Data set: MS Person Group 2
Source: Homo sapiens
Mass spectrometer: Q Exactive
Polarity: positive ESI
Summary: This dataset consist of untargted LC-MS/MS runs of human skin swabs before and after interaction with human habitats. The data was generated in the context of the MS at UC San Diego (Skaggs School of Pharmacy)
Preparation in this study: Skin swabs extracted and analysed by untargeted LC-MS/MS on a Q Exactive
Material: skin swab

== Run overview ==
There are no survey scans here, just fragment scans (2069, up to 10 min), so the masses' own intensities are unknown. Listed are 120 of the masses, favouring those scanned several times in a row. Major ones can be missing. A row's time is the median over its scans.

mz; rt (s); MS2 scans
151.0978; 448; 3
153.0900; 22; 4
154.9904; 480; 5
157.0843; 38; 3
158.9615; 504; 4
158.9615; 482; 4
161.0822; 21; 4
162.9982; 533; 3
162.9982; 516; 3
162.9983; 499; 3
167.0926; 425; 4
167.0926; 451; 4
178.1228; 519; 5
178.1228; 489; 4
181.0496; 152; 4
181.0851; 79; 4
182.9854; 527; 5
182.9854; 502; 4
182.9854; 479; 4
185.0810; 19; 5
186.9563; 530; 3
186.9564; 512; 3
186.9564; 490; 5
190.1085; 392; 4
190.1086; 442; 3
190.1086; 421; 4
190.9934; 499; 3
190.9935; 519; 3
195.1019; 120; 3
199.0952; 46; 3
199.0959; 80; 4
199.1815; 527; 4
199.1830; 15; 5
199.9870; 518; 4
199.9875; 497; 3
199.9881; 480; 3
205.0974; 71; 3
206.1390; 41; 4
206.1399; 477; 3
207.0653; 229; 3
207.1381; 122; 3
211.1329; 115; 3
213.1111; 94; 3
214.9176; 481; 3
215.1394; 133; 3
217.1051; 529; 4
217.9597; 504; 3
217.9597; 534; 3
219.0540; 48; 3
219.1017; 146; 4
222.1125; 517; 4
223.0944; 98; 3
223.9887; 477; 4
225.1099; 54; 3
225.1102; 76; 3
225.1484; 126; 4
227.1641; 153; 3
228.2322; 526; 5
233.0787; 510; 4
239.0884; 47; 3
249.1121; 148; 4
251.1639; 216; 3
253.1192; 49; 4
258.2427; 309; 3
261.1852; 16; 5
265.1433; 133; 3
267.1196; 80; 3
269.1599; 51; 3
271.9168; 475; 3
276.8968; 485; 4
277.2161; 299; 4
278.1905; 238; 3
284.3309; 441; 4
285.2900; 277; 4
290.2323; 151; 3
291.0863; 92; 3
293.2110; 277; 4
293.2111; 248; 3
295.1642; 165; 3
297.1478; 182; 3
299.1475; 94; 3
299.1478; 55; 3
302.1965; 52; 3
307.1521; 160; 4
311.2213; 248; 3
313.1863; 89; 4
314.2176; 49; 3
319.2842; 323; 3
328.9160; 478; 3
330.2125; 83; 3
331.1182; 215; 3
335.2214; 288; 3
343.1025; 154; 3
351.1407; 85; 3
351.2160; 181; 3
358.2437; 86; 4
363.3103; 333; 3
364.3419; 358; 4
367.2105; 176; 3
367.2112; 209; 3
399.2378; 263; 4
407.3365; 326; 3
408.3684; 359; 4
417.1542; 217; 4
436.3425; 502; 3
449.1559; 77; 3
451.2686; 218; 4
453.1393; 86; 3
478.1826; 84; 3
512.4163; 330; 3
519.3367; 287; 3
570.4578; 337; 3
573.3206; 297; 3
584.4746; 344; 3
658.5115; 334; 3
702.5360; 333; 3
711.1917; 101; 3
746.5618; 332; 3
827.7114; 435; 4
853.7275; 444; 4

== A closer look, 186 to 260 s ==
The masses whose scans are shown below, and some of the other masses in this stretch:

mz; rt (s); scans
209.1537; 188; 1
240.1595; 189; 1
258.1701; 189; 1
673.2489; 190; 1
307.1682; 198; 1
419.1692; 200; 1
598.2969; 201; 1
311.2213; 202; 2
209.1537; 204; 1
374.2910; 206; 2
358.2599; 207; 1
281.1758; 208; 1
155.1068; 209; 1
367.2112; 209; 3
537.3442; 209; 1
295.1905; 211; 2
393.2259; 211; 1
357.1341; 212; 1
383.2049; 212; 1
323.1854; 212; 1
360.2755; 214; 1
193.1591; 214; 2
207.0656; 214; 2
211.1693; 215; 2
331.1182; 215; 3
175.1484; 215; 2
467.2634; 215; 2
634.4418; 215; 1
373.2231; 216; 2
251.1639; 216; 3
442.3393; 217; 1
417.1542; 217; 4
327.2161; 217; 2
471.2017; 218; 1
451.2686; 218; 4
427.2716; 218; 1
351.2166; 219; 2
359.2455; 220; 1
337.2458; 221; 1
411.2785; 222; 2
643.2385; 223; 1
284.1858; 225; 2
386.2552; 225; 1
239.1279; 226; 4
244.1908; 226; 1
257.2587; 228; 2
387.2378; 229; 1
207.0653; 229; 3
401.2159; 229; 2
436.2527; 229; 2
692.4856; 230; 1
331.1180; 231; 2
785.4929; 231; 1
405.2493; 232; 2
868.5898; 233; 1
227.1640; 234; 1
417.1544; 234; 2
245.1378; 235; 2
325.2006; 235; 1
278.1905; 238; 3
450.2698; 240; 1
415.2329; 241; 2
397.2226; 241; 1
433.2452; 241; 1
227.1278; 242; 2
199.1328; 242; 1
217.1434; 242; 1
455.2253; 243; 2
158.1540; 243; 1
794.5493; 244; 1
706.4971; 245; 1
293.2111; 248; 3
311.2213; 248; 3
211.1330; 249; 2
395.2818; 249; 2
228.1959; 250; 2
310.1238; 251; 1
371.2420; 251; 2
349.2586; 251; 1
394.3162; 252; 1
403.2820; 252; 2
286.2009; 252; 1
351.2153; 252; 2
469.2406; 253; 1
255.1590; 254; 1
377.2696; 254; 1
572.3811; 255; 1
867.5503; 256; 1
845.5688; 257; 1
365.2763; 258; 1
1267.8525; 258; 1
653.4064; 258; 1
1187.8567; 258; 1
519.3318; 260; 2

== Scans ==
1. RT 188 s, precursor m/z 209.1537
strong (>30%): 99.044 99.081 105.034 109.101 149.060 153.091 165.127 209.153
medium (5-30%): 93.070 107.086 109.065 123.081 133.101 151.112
Ion C13H21O2+, likely [M+H]+ of C13H20O2; structure open.
Peak formulas, by exact mass:
  93.070: C7H9+
  99.044: C5H7O2+
  99.081: C6H11O+
  105.034: C7H5O+
  107.086: C8H11+
  109.065: C7H9O+
  109.101: C8H13+
  123.081: C8H11O+
  133.101: C10H13+
  151.112: C10H15O+
  153.091: C9H13O2+
  165.127: C11H17O+
  209.153: C13H21O2+ (precursor)

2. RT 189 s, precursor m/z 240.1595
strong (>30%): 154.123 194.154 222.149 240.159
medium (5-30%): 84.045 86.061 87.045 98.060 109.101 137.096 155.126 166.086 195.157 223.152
Ion formula C13H22NO3+; adduct and structure open.
Peak formulas, by exact mass:
  84.045: C4H6NO+
  86.061: C4H8NO+
  87.045: C4H7O2+
  98.060: C5H8NO+
  109.101: C8H13+
  137.096: C9H13O+
  154.123: C9H16NO+
  166.086: C9H12NO2+
  194.154: C12H20NO+
  222.149: C13H20NO2+
  240.159: C13H22NO3+ (precursor)

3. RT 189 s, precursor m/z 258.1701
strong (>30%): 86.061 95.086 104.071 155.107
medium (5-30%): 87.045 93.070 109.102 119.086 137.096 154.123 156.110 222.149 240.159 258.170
Ion C13H24NO4+, likely [M+H]+ of C13H23NO4; structure open.
Peak formulas, by exact mass:
  86.061: C4H8NO+
  87.045: C4H7O2+
  93.070: C7H9+
  95.086: C7H11+
  104.071: C4H10NO2+
  109.102: C8H13+
  119.086: C9H11+
  137.096: C9H13O+
  154.123: C9H16NO+
  155.107: C9H15O2+
  222.149: C13H20NO2+
  240.159: C13H22NO3+
  258.170: C13H24NO4+ (precursor)

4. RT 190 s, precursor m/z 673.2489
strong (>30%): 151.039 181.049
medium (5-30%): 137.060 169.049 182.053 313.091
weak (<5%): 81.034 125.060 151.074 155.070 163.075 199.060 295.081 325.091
Ion formula C34H41O14+; adduct and structure open.
Peak formulas, by exact mass:
  81.034: C5H5O+
  137.060: C8H9O2+
  151.039: C8H7O3+
  163.075: C10H11O2+
  169.049: C8H9O4+
  181.049: C9H9O4+
  199.060: C9H11O5+
  313.091: C14H17O8+

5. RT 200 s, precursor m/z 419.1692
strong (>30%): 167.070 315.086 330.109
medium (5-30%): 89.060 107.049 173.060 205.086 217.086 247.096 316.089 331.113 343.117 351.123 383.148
Likely syringaresinol, COc1cc(C2OCC3C(c4cc(OC)c(O)c(OC)c4)OCC23)cc(OC)c1O or a close isomer (C22H26O8, [M+H]+).
Structure candidates for C22H26O8 [M+H]+, most likely first:
  syringaresinol, COc1cc(C2OCC3C(c4cc(OC)c(O)c(OC)c4)OCC23)cc(OC)c1O 33%
  none of these 67%
Peak formulas, by exact mass:
  89.060: C4H9O2+
  107.049: C7H7O+
  167.070: C9H11O3+
  173.060: C11H9O2+
  205.086: C12H13O3+
  217.086: C13H13O3+
  247.096: C14H15O4+
  315.086: C17H15O6+
  330.109: C18H18O6+•
  343.117: C19H19O6+
  351.123: C21H19O5+
  383.148: C22H23O6+

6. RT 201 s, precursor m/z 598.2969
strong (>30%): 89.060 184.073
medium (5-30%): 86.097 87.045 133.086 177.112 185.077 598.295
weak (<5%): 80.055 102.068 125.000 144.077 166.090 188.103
Low-mass fragments fit 133.086 C6H13O3+, 89.060 C4H9O2+, 87.045 C4H7O2+, 86.097 C5H12N+. Tentative formulas, best first: C28H44N3O11+ 0.16.

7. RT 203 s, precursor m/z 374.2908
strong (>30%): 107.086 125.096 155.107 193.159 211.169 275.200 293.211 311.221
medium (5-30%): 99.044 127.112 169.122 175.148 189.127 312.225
Best ion formula, uncertain: C20H40NO5+. This spectrum alone may not be enough to confirm it.
Peak formulas, by exact mass:
  99.044: C5H7O2+
  107.086: C8H11+
  125.096: C8H13O+
  127.112: C8H15O+
  155.107: C9H15O2+
  169.122: C10H17O2+
  175.148: C13H19+
  189.127: C13H17O+
  193.159: C13H21O+
  211.169: C13H23O2+
  275.200: C18H27O2+
  293.211: C18H29O3+
  311.221: C18H31O4+

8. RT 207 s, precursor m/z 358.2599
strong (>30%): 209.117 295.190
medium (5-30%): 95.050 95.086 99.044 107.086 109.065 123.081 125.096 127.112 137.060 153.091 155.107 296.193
Low-mass fragments fit 155.107 C9H15O2+, 127.112 C8H15O+, 125.096 C8H13O+, 123.081 C8H11O+, 109.065 C7H9O+, 107.086 C8H11+, 99.044 C5H7O2+, 95.086 C7H11+, 95.050 C6H7O+. Tentative formulas, best first: C19H36NO5+ 0.36.

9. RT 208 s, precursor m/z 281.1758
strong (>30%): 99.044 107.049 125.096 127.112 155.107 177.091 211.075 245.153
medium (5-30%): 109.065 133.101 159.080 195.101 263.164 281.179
Ion C16H25O4+, likely [M+H]+ of C16H24O4; structure open.
Peak formulas, by exact mass:
  99.044: C5H7O2+
  107.049: C7H7O+
  109.065: C7H9O+
  125.096: C8H13O+
  127.112: C8H15O+
  133.101: C10H13+
  155.107: C9H15O2+
  177.091: C11H13O2+
  195.101: C11H15O3+
  245.153: C16H21O2+
  263.164: C16H23O3+

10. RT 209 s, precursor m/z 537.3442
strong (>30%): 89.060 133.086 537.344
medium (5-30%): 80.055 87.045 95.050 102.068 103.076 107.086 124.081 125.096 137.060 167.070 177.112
Low-mass fragments fit 133.086 C6H13O3+, 125.096 C8H13O+, 107.086 C8H11+, 103.076 C5H11O2+, 95.050 C6H7O+, 89.060 C4H9O2+, 87.045 C4H7O2+. Tentative formulas, best first: C30H49O8+ 0.11.

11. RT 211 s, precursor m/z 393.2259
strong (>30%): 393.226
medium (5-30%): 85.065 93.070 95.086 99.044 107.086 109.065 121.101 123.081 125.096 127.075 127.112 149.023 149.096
Ion C20H34NaO6+, likely [M+Na]+ of C20H34O6; structure open. This scan alone may not settle the call.
Peak formulas, by exact mass:
  85.065: C5H9O+
  93.070: C7H9+
  95.086: C7H11+
  99.044: C5H7O2+
  107.086: C8H11+
  109.065: C7H9O+
  121.101: C9H13+
  123.081: C8H11O+
  125.096: C8H13O+
  127.075: C7H11O2+
  127.112: C8H15O+
  149.023: C8H5O3+
  149.096: C10H13O+
  393.226: C20H34NaO6+ (precursor)

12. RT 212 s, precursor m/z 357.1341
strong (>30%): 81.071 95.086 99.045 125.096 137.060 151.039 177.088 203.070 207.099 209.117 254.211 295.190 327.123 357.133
Low-mass fragments fit 125.096 C8H13O+, 99.045 C5H7O2+, 95.086 C7H11+, 81.071 C6H9+.

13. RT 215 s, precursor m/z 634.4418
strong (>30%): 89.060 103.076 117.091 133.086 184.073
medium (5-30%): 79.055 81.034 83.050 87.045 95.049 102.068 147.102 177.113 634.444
phosphatidylcholine; PC 25:1; C33H64NO8P; [M+H]+.
Peak formulas, by exact mass:
  79.055: C6H7+
  81.034: C5H5O+
  83.050: C5H7O+
  87.045: C4H7O2+
  95.049: C6H7O+
  103.076: C5H11O2+
  117.091: C6H13O2+
  147.102: C7H15O3+
  184.073: C5H15NO4P+
  634.444: C33H65NO8P+ (precursor)

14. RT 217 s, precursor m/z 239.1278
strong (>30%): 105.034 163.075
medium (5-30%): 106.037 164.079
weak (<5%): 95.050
Ion C13H19O4+, likely [M+H]+ of C13H18O4; structure open. Class: Benzene and substituted derivatives.
Peak formulas, by exact mass:
  105.034: C7H5O+
  163.075: C10H11O2+

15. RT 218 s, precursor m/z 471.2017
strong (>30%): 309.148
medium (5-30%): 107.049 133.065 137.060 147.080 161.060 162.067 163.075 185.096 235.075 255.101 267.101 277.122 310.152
Best ion formula, uncertain: C26H31O8+.
Peak formulas, by exact mass:
  107.049: C7H7O+
  133.065: C9H9O+
  137.060: C8H9O2+
  147.080: C10H11O+
  161.060: C10H9O2+
  162.067: C10H10O2+•
  163.075: C10H11O2+
  185.096: C13H13O+
  235.075: C16H11O2+
  255.101: C16H15O3+
  267.101: C17H15O3+
  277.122: C19H17O2+
  309.148: C20H21O3+

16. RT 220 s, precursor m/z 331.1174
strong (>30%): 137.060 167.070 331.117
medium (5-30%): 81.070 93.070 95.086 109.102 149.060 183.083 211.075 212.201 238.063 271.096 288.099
Ion C18H19O6+, likely [M+H]+ of C18H18O6; structure open.
Peak formulas, by exact mass:
  81.070: C6H9+
  93.070: C7H9+
  95.086: C7H11+
  109.102: C8H13+
  137.060: C8H9O2+
  149.060: C9H9O2+
  167.070: C9H11O3+
  211.075: C14H11O2+
  238.063: C15H10O3+•
  271.096: C16H15O4+
  288.099: C16H16O5+•
  331.117: C18H19O6+ (precursor)

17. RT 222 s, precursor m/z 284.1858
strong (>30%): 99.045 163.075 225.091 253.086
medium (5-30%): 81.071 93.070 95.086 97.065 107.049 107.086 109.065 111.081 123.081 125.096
Ion C15H26NO4+, likely [M+NH4]+ of C15H22O4; structure open.
Peak formulas, by exact mass:
  81.071: C6H9+
  93.070: C7H9+
  95.086: C7H11+
  97.065: C6H9O+
  99.045: C5H7O2+
  107.049: C7H7O+
  107.086: C8H11+
  109.065: C7H9O+
  111.081: C7H11O+
  123.081: C8H11O+
  125.096: C8H13O+

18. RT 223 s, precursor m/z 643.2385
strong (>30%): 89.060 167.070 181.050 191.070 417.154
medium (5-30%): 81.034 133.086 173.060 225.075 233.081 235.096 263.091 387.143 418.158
Ion C33H39O13+, likely [M+H]+ of C33H38O13; structure open.
Peak formulas, by exact mass:
  81.034: C5H5O+
  89.060: C4H9O2+
  133.086: C6H13O3+
  167.070: C9H11O3+
  173.060: C11H9O2+
  181.050: C9H9O4+
  191.070: C11H11O3+
  225.075: C11H13O5+
  233.081: C13H13O4+
  235.096: C13H15O4+
  263.091: C14H15O5+
  387.143: C21H23O7+
  417.154: C22H25O8+

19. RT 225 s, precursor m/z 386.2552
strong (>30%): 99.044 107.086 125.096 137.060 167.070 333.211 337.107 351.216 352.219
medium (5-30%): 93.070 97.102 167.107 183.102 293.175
Low-mass fragments fit 125.096 C8H13O+, 107.086 C8H11+, 99.044 C5H7O2+, 97.102 C7H13+, 93.070 C7H9+. Tentative formulas, best first: C20H36NO6+ 0.22.

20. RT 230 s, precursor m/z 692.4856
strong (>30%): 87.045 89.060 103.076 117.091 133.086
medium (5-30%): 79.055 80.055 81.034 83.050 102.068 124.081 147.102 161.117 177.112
Tentative formulas, best first: C36H71NO9P+ 0.68. Top candidate: [M+H]+ of C36H70NO9P. If C36H71NO9P+: assigned product ions: 161.117 C8H17O3+, 147.102 C7H15O3+, 117.091 C6H13O2+, 103.076 C5H11O2+, 87.045 C4H7O2+, 83.050 C5H7O+, 81.034 C5H5O+, 79.055 C6H7+.

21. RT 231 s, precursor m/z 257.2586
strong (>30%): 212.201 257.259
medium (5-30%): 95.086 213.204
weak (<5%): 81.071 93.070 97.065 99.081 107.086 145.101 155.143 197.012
[M+H]+ of C15H32N2O, probably N-[3-(dimethylamino)propyl]decanamide, CCCCCCCCCC(=O)NCCCN(C)C. Class: Fatty Acyls.
Structure candidates for C15H32N2O [M+H]+, most likely first:
  N-[3-(dimethylamino)propyl]decanamide, CCCCCCCCCC(=O)NCCCN(C)C 77%
  none of these 23%
Peak formulas, by exact mass:
  95.086: C7H11+
  212.201: C13H26NO+
  257.259: C15H33N2O+ (precursor)

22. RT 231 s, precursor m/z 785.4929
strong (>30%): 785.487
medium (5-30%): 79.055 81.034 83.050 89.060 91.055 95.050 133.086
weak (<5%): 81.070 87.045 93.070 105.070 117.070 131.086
Low-mass fragments fit 133.086 C6H13O3+, 131.086 C10H11+, 117.070 C9H9+, 105.070 C8H9+, 95.050 C6H7O+, 93.070 C7H9+, 91.055 C7H7+, 89.060 C4H9O2+, 87.045 C4H7O2+, 83.050 C5H7O+, 81.070 C6H9+, 81.034 C5H5O+, 79.055 C6H7+.

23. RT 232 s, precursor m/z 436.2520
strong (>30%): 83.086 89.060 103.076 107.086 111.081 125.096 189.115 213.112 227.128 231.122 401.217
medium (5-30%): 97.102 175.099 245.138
Ion formula C20H38NO9+; adduct and structure open. Class: Glycerolipids.
Peak formulas, by exact mass:
  83.086: C6H11+
  89.060: C4H9O2+
  97.102: C7H13+
  103.076: C5H11O2+
  107.086: C8H11+
  111.081: C7H11O+
  125.096: C8H13O+
  175.099: C11H13NO+•
  189.115: C12H15NO+•
  213.112: C11H17O4+
  227.128: C12H19O4+
  231.122: C11H19O5+
  245.138: C12H21O5+
  401.217: C20H33O8+

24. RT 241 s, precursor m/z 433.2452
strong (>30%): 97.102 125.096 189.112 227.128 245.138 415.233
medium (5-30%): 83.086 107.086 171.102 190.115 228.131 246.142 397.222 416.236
Best ion formula, uncertain: C21H37O9+.
Peak formulas, by exact mass:
  83.086: C6H11+
  97.102: C7H13+
  107.086: C8H11+
  125.096: C8H13O+
  171.102: C9H15O3+
  189.112: C9H17O4+
  227.128: C12H19O4+
  245.138: C12H21O5+
  397.222: C21H33O7+
  415.233: C21H35O8+

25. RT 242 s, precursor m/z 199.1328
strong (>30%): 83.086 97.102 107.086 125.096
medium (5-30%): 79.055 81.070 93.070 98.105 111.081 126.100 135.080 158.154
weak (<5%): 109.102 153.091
Ion formula C11H19O3+; adduct and structure open.
Structure candidates for C11H20O4 [M+H-H2O]+, most likely first:
  azelaic acid monoethyl ester, CCOC(=O)CCCCCCCC(=O)O 30%
  none of these 70%
Peak formulas, by exact mass:
  79.055: C6H7+
  81.070: C6H9+
  83.086: C6H11+
  93.070: C7H9+
  97.102: C7H13+
  107.086: C8H11+
  109.102: C8H13+
  111.081: C7H11O+
  125.096: C8H13O+
  135.080: C9H11O+
  153.091: C9H13O2+

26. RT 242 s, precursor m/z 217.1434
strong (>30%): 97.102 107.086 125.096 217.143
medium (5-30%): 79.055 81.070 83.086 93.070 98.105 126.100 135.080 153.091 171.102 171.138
Tentatively azelaic acid monoethyl ester, CCOC(=O)CCCCCCCC(=O)O (C11H20O4, [M+H]+).
Structure candidates for C11H20O4 [M+H]+, most likely first:
  azelaic acid monoethyl ester, CCOC(=O)CCCCCCCC(=O)O 55%
  Undecanedioic acid, O=C(O)CCCCCCCCCC(=O)O 3%
  none of these 42%
Peak formulas, by exact mass:
  79.055: C6H7+
  81.070: C6H9+
  83.086: C6H11+
  93.070: C7H9+
  97.102: C7H13+
  107.086: C8H11+
  125.096: C8H13O+
  135.080: C9H11O+
  153.091: C9H13O2+
  171.102: C9H15O3+
  171.138: C10H19O2+
  217.143: C11H21O4+ (precursor)

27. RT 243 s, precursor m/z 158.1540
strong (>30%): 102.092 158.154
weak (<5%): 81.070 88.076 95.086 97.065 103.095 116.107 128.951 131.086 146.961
Ion C9H20NO+, likely [M+H]+ of C9H19NO; structure open.
Peak formulas, by exact mass:
  102.092: C5H12NO+
  158.154: C9H20NO+ (precursor)

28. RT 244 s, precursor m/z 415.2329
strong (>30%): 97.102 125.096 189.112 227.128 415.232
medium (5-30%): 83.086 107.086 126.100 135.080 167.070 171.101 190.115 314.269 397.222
Ion formula C21H35O8+; adduct and structure open.
Peak formulas, by exact mass:
  83.086: C6H11+
  97.102: C7H13+
  107.086: C8H11+
  125.096: C8H13O+
  135.080: C9H11O+
  167.070: C9H11O3+
  171.101: C9H15O3+
  189.112: C9H17O4+
  227.128: C12H19O4+
  397.222: C21H33O7+
  415.232: C21H35O8+ (precursor)

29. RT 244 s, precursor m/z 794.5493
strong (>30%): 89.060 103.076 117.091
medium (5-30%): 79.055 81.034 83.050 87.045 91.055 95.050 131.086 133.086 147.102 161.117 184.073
Low-mass fragments fit 161.117 C8H17O3+, 147.102 C7H15O3+, 133.086 C6H13O3+, 131.086 C10H11+, 117.091 C6H13O2+, 103.076 C5H11O2+, 95.050 C6H7O+, 91.055 C7H7+, 89.060 C4H9O2+, 87.045 C4H7O2+, 83.050 C5H7O+, 81.034 C5H5O+, 79.055 C6H7+.

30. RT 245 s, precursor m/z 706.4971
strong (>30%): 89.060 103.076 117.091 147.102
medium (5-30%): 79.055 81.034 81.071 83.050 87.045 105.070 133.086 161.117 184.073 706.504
Low-mass fragments fit 161.117 C8H17O3+, 147.102 C7H15O3+, 133.086 C6H13O3+, 117.091 C6H13O2+, 105.070 C8H9+, 103.076 C5H11O2+, 89.060 C4H9O2+, 87.045 C4H7O2+, 83.050 C5H7O+, 81.071 C6H9+, 81.034 C5H5O+, 79.055 C6H7+.

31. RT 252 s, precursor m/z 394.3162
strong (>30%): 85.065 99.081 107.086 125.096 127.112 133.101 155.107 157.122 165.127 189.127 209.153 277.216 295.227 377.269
Tentative formulas, best first: C20H44NO6+ 0.77. If C20H44NO6+: fragment formulas: 295.227 C18H31O3+, 277.216 C18H29O2+, 209.153 C13H21O2+, 189.127 C13H17O+, 165.127 C11H17O+, 157.122 C9H17O2+, 155.107 C9H15O2+, 133.101 C10H13+, 127.112 C8H15O+, 125.096 C8H13O+, 107.086 C8H11+, 99.081 C6H11O+, 85.065 C5H9O+.

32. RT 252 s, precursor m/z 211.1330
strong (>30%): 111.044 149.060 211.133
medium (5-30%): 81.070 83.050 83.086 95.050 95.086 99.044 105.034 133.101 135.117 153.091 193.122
Ion formula C12H19O3+; adduct and structure open.
Peak formulas, by exact mass:
  81.070: C6H9+
  83.050: C5H7O+
  83.086: C6H11+
  95.050: C6H7O+
  95.086: C7H11+
  99.044: C5H7O2+
  105.034: C7H5O+
  111.044: C6H7O2+
  133.101: C10H13+
  135.117: C10H15+
  149.060: C9H9O2+
  153.091: C9H13O2+
  193.122: C12H17O2+
  211.133: C12H19O3+ (precursor)

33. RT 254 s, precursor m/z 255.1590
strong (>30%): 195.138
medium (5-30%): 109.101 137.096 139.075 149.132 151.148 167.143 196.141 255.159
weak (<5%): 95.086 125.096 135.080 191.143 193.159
Ion formula C14H23O4+; adduct and structure open.
Peak formulas, by exact mass:
  95.086: C7H11+
  109.101: C8H13+
  125.096: C8H13O+
  137.096: C9H13O+
  139.075: C8H11O2+
  149.132: C11H17+
  151.148: C11H19+
  167.143: C11H19O+
  191.143: C13H19O+
  193.159: C13H21O+
  195.138: C12H19O2+
  255.159: C14H23O4+ (precursor)

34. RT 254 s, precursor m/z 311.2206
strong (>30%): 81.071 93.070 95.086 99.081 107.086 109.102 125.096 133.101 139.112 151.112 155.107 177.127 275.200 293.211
Ion formula C18H31O4+; adduct and structure open.
Peak formulas, by exact mass:
  81.071: C6H9+
  93.070: C7H9+
  95.086: C7H11+
  99.081: C6H11O+
  107.086: C8H11+
  109.102: C8H13+
  125.096: C8H13O+
  133.101: C10H13+
  139.112: C9H15O+
  151.112: C10H15O+
  155.107: C9H15O2+
  177.127: C12H17O+
  275.200: C18H27O2+
  293.211: C18H29O3+

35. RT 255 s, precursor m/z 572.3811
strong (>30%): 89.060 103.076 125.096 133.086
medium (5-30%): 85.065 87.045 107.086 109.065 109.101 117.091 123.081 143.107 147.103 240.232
Low-mass fragments fit 143.107 C8H15O2+, 133.086 C6H13O3+, 125.096 C8H13O+, 123.081 C8H11O+, 117.091 C6H13O2+, 109.101 C8H13+, 109.065 C7H9O+, 107.086 C8H11+, 103.076 C5H11O2+, 89.060 C4H9O2+, 87.045 C4H7O2+, 85.065 C5H9O+. Tentative formulas, best first: C30H54NO9+ 0.16.

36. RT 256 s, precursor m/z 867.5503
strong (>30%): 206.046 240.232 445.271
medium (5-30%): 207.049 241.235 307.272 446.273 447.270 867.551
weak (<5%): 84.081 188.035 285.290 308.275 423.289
[2M+Na]+ of C20H42N2O5S; a weak lead is CCCCCCCCCCCC(=O)NCCC[N+](C)(C)CC(O)CS(=O)(=O)[O-] or something close to it. Another ion of the same compound would help confirm this.
Peak formulas, by exact mass:
  240.232: C15H30NO+
  867.551: C40H84N4NaO10S2+ (precursor)

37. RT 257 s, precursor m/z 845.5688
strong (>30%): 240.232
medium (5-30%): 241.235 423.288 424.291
Appears at about the same time as scan 36, and together they fit one molecule, C20H42N2O5S, as [2M+Na]+ there and [2M+H]+ here. That would make the ion C40H85N4O10S2+.
Peak formulas, by exact mass:
  240.232: C15H30NO+

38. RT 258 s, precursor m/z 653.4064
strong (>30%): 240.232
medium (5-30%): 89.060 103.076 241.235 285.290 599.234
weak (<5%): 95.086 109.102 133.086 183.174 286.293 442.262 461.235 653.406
Low-mass fragments fit 103.076 C5H11O2+, 89.060 C4H9O2+.

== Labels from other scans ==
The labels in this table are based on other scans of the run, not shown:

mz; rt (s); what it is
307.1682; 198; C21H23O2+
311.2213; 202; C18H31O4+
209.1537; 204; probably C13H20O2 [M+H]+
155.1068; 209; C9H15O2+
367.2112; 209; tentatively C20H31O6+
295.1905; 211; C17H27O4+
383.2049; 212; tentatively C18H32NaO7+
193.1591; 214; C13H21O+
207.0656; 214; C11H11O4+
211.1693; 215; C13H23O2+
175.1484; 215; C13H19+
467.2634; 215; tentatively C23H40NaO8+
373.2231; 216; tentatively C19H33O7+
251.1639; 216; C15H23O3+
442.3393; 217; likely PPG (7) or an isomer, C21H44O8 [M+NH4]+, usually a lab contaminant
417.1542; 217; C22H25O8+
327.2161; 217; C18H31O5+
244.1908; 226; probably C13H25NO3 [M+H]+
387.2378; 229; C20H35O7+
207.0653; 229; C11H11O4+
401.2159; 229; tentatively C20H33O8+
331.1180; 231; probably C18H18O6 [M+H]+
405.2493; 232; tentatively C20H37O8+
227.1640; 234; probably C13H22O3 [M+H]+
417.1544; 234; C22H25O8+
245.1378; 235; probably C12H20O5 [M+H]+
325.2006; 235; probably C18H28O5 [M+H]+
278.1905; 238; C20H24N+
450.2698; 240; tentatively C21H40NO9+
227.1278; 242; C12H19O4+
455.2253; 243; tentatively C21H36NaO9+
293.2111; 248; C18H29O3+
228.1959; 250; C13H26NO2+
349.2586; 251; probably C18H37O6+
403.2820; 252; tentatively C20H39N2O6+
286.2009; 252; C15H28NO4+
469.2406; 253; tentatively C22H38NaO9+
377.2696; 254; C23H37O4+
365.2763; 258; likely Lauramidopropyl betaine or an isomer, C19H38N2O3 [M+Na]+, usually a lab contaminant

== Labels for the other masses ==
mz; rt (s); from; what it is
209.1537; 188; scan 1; probably C13H20O2 [M+H]+
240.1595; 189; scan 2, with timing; probably [M+H-H2O]+ of the molecule that gives 258.1701 (C13H23NO4)
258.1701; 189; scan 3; probably C13H23NO4 [M+H]+
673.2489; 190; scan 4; C34H41O14+
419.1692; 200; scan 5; likely syringaresinol or an isomer, C22H26O8 [M+H]+
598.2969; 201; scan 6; unlabelled
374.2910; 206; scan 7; tentatively C20H40NO5+
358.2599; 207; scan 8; unlabelled
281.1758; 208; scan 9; probably C16H24O4 [M+H]+
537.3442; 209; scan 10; unlabelled
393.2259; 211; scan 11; probably C20H34O6 [M+Na]+
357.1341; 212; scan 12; unlabelled
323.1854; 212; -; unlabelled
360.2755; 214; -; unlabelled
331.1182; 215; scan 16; probably C18H18O6 [M+H]+
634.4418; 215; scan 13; PC 25:1, C33H64NO8P [M+H]+
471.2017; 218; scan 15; tentatively C26H31O8+
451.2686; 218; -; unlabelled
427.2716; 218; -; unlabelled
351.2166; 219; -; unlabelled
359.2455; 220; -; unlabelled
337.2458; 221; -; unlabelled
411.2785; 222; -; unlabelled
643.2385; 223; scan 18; probably C33H38O13 [M+H]+
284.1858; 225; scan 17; probably C15H22O4 [M+NH4]+
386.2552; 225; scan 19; unlabelled
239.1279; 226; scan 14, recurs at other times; probably C13H18O4 [M+H]+ (perhaps background, or a peak's tail)
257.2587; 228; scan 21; likely N-[3-(dimethylamino)propyl]decanamide, C15H32N2O [M+H]+, usually a lab contaminant
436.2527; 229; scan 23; C20H38NO9+
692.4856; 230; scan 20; unlabelled
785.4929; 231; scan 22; unlabelled
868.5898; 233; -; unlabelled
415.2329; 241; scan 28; C21H35O8+
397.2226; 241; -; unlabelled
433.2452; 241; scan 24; tentatively C21H37O9+
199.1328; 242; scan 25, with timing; probably [M+H-H2O]+ of the molecule that gives 217.1434 (tentatively azelaic acid monoethyl ester)
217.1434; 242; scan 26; tentatively azelaic acid monoethyl ester, C11H20O4 [M+H]+
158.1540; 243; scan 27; probably C9H19NO [M+H]+
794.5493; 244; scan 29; unlabelled
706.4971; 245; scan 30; unlabelled
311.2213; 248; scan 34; C18H31O4+
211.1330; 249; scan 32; C12H19O3+
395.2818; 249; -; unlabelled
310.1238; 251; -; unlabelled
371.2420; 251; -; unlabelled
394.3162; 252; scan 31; unlabelled
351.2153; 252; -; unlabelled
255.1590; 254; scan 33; C14H23O4+
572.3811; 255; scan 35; unlabelled
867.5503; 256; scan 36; tentatively CCCCCCCCCCCC(=O)NCCC[N+](C)(C)CC(O)CS(=O)(=O)[O-] or an isomer, C20H42N2O5S [2M+Na]+, usually a lab contaminant
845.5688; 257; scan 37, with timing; probably [2M+H]+ of the molecule that gives 867.5503 (C20H42N2O5S), usually a lab contaminant
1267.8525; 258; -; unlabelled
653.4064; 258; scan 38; unlabelled
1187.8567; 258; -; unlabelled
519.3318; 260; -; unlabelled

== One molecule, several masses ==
- At 189 s, 2 masses probably come from one molecule, C13H23NO4: 258.1701 [M+H]+ and 240.1595 [M+H-H2O]+.
- At 242 s, 2 masses probably come from one molecule, tentatively azelaic acid monoethyl ester (C11H20O4): 217.1434 [M+H]+ and 199.1328 [M+H-H2O]+.
- At 256 s, 2 masses probably come from one molecule, tentatively CCCCCCCCCCCC(=O)NCCC[N+](C)(C)CC(O)CS(=O)(=O)[O-] or an isomer (C20H42N2O5S), usually a lab contaminant: 867.5503 [2M+Na]+ and 845.5688 [2M+H]+.